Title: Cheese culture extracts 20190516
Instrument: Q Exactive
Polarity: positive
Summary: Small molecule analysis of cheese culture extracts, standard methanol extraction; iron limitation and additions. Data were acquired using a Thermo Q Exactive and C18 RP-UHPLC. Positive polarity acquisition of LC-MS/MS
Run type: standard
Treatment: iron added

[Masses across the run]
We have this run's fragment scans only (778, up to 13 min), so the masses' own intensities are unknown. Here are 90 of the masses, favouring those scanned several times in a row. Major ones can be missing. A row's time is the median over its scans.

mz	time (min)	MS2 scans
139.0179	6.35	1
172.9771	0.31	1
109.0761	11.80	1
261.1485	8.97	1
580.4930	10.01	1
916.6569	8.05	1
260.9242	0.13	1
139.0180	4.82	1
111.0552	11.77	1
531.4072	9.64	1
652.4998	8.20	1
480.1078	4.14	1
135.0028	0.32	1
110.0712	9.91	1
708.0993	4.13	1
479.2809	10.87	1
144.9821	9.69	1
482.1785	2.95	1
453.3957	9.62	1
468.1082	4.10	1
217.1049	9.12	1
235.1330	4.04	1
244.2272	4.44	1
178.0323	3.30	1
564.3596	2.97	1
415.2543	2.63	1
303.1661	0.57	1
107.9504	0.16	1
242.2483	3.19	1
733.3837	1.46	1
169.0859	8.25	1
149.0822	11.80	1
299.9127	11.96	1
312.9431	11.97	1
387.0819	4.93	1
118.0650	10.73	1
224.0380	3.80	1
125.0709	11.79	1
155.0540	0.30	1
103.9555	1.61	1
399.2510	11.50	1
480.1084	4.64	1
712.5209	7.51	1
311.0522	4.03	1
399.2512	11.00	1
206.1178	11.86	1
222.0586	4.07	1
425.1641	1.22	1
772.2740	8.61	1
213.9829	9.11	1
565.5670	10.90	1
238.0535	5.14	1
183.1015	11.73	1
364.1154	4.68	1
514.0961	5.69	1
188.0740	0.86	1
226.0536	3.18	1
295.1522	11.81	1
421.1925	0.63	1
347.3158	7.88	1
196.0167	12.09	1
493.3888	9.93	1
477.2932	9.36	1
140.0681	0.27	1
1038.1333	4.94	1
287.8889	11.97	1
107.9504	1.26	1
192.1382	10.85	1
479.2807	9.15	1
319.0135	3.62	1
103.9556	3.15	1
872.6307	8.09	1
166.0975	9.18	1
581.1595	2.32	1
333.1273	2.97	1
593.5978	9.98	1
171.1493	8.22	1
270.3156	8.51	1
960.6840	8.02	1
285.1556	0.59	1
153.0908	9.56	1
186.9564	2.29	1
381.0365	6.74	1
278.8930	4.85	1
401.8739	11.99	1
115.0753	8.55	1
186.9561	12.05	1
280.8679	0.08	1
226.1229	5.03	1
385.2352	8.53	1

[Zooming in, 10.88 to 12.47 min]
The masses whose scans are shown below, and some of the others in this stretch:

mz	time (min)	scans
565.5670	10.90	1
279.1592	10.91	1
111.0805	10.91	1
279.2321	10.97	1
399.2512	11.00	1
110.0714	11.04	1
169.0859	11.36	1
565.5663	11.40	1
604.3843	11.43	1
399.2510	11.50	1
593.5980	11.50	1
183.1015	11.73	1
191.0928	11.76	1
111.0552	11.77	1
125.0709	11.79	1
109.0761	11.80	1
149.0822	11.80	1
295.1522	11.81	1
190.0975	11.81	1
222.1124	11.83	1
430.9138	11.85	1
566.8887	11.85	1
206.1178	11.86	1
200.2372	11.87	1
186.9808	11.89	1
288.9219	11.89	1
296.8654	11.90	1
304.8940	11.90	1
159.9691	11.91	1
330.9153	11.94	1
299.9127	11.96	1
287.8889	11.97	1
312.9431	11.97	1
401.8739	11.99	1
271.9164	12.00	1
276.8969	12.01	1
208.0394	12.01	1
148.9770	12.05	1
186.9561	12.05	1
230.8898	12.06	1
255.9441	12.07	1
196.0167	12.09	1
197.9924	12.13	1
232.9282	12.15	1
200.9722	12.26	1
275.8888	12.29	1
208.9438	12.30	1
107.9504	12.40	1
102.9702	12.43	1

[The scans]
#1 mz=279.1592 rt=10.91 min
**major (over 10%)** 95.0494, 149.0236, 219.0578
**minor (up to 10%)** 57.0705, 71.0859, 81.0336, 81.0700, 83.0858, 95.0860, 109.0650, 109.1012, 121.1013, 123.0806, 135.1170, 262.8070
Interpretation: C16H23O4+; most likely C16H22O4 as [M+H]+. No structure assigned. Estimated probability 0.99. Likely class: Benzene and substituted derivatives.
Assigned peaks: 57.0705 C4H9+; 71.0859 C5H11+; 81.0336 C5H5O+ (loss of C11H18O3); 81.0700 C6H9+ (loss of C10H14O4); 83.0858 C6H11+ (loss of C10H12O4); 95.0494 C6H7O+ (loss of C10H16O3); 95.0860 C7H11+ (loss of C9H12O4); 109.0650 C7H9O+ (loss of C9H14O3); 109.1012 C8H13+ (loss of C8H10O4); 121.1013 C9H13+ (loss of C7H10O4); 123.0806 C8H11O+ (loss of C8H12O3); 135.1170 C10H15+ (loss of C6H8O4); 149.0236 C8H5O3+ (loss of C8H18O)

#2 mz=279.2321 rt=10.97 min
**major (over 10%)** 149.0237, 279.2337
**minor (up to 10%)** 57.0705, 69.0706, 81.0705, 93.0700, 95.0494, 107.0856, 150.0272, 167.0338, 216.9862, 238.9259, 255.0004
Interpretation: Ion formula C18H31O2+; adduct and structure open. A better scan would help confirm this. Much of the strong signal is not assigned to this ion.

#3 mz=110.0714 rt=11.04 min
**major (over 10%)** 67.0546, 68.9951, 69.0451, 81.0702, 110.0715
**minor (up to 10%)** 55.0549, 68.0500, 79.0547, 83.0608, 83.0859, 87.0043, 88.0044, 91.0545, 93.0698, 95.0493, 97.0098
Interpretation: Ion formula C5H8N3+; adduct and structure open.

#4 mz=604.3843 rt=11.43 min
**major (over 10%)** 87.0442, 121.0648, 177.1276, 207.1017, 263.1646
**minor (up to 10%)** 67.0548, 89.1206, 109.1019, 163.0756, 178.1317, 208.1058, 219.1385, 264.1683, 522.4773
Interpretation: [M+NH4]+ of C34H50O8, probably Cc1cc(CCC(=O)OCCOCCOCCOC(=O)CCc2cc(C)c(O)c(C(C)(C)C)c2)cc(C(C)(C)C)c1O. Estimated probability 0.72. Likely class: Benzene and substituted derivatives.
Assigned peaks: 87.0442 C4H7O2+; 121.0648 C8H9O+; 163.0756 C10H11O2+; 177.1276 C12H17O+ from *Cc1cc(C)c(O)c(C(C)(C)C)c1; 207.1017 C12H15O3+; 219.1385 C14H19O2+ from *C(=O)CCc1cc(C)c(O)c(C(C)(C)C)c1; 263.1646 C16H23O3+ from *CCOC(=O)CCc1cc(C)c(O)c(C(C)(C)C)c1
Possible structures for C34H50O8 [M+NH4]+ (probability): Cc1cc(CCC(=O)OCCOCCOCCOC(=O)CCc2cc(C)c(O)c(C(C)(C)C)c2)cc(C(C)(C)C)c1O 72%; something else 28%

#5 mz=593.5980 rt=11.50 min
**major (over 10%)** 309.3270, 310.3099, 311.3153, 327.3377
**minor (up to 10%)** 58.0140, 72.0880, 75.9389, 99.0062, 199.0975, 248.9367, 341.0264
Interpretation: [M+H]+ of C38H76N2O2; probably CCCCCCCCCCCCCCCCCC(=O)NCCNC(=O)CCCCCCCCCCCCCCCCC or a near isomer. Estimated probability 0.74.
Assigned peaks: 309.3270 C20H41N2+; 310.3099 C20H40NO+; 327.3377 C20H43N2O+

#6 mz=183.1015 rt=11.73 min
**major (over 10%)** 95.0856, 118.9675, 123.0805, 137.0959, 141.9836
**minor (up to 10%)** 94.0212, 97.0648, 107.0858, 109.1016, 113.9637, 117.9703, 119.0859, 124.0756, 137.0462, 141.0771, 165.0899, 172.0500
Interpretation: Ion formula C10H15O3+; adduct and structure open. Much of the strong signal is not assigned to this ion.

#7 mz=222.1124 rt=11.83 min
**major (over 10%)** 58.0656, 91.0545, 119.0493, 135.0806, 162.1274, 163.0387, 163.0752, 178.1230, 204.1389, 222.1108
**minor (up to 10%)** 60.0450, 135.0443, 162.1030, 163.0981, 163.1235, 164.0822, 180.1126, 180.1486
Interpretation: Losses from the precursor: CO2 to 178.1230, C3H9N to 163.0387. Formula candidates: C12H16NO3+ 0.34.

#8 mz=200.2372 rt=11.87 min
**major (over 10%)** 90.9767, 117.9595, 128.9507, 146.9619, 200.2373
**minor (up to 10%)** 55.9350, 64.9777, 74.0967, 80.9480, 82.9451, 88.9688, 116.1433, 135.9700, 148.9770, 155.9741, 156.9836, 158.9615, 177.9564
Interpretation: Tentative composition C13H30N+.

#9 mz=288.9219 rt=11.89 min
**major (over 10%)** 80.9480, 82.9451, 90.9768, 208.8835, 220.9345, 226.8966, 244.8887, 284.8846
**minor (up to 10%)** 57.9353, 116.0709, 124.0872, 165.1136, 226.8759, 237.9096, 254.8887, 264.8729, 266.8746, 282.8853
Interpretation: Reads as inorganic or metal-containing ion. Estimated probability 0.65.

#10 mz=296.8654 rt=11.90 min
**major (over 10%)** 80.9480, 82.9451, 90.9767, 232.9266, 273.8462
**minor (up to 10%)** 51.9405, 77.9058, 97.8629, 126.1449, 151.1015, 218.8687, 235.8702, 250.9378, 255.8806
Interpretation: Reads as inorganic or metal-containing ion. Estimated probability 0.80.

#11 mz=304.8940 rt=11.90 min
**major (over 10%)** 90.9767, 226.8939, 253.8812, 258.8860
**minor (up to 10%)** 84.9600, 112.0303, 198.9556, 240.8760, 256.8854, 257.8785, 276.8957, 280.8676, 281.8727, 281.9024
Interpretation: Reads as inorganic or metal-containing ion. Estimated probability 0.80.

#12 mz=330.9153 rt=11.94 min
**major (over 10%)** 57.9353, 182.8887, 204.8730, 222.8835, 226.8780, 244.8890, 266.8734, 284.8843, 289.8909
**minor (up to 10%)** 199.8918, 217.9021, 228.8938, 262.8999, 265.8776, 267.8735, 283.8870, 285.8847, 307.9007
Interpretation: Reads as inorganic or metal-containing ion. Estimated probability 0.80.

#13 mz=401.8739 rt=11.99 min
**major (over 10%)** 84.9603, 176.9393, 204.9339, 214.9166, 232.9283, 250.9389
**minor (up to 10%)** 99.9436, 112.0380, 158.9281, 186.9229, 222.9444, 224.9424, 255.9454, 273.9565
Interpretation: Reads as inorganic or metal-containing ion. Estimated probability 0.80.

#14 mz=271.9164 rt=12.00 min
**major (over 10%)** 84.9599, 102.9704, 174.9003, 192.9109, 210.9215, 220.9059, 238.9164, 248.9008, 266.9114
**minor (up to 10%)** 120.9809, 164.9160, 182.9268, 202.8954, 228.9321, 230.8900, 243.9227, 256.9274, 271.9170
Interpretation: Reads as inorganic or metal-containing ion. Estimated probability 0.80.

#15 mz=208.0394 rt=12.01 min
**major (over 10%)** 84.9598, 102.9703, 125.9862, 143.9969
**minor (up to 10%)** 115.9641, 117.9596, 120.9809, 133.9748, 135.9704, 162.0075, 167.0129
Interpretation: Reads as calcium adduct ion (CaC7H10N3O2+). Estimated probability 0.80.

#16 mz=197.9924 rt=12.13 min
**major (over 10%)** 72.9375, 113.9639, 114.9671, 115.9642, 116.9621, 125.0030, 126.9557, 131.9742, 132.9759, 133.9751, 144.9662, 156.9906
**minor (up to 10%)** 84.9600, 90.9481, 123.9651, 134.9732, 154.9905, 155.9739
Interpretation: Reads as inorganic or metal-containing ion. Estimated probability 0.80.

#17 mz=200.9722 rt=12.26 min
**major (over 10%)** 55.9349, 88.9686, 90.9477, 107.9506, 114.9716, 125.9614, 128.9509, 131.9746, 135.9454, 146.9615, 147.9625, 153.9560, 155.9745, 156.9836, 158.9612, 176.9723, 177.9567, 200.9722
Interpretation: Reads as inorganic or metal-containing ion. Estimated probability 0.80.

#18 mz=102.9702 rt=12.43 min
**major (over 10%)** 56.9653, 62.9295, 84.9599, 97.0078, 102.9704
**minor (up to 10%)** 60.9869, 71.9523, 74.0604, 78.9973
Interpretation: Reads as inorganic or metal-containing ion. Estimated probability 0.80.

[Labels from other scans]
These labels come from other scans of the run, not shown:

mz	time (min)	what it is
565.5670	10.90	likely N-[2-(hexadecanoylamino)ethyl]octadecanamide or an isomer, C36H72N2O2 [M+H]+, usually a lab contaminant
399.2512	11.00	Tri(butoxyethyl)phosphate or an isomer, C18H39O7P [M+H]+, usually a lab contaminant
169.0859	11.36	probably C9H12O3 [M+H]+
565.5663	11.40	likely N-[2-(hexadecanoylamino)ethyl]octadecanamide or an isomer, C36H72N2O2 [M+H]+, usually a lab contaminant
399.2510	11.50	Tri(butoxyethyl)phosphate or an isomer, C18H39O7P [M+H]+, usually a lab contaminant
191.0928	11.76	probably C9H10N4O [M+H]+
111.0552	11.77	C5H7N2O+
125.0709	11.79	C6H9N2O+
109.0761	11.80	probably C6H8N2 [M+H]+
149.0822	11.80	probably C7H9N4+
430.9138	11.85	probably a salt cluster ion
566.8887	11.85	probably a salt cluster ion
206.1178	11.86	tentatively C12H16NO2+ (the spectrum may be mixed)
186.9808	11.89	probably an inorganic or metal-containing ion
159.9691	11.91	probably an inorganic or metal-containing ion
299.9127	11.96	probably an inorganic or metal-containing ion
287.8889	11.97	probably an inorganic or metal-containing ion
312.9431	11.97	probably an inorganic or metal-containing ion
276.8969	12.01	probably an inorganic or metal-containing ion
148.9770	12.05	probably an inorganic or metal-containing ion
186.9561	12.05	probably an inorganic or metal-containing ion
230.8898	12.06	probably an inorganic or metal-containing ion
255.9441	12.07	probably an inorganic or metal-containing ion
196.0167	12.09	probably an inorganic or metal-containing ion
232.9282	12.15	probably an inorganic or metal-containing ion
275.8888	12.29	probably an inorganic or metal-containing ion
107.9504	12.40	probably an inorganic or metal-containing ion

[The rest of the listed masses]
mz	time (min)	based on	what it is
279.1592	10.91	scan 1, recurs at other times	probably C16H22O4 [M+H]+ (perhaps background, or a peak's tail)
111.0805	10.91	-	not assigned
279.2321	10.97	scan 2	probably C18H31O2+ (the spectrum may be mixed)
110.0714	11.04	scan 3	probably C5H8N3+
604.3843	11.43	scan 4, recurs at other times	likely Cc1cc(CCC(=O)OCCOCCOCCOC(=O)CCc2cc(C)c(O)c(C(C)(C)C)c2)cc(C(C)(C)C)c1O, C34H50O8 [M+NH4]+, usually a lab contaminant (perhaps background, or a peak's tail)
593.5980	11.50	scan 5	likely CCCCCCCCCCCCCCCCCC(=O)NCCNC(=O)CCCCCCCCCCCCCCCCC or an isomer, C38H76N2O2 [M+H]+, usually a lab contaminant
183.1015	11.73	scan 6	probably C10H15O3+ (the spectrum may be mixed)
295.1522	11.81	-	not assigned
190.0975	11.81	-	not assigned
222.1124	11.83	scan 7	not assigned
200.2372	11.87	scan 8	tentatively C13H30N+
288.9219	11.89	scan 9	probably an inorganic or metal-containing ion
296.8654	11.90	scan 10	probably an inorganic or metal-containing ion
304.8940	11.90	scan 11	probably an inorganic or metal-containing ion
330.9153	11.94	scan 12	probably an inorganic or metal-containing ion
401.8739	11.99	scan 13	probably an inorganic or metal-containing ion
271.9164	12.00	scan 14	probably an inorganic or metal-containing ion
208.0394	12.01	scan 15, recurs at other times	probably a calcium adduct ion (perhaps background, or a peak's tail)
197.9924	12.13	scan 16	probably an inorganic or metal-containing ion
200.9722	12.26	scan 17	probably an inorganic or metal-containing ion
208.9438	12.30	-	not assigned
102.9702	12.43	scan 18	probably an inorganic or metal-containing ion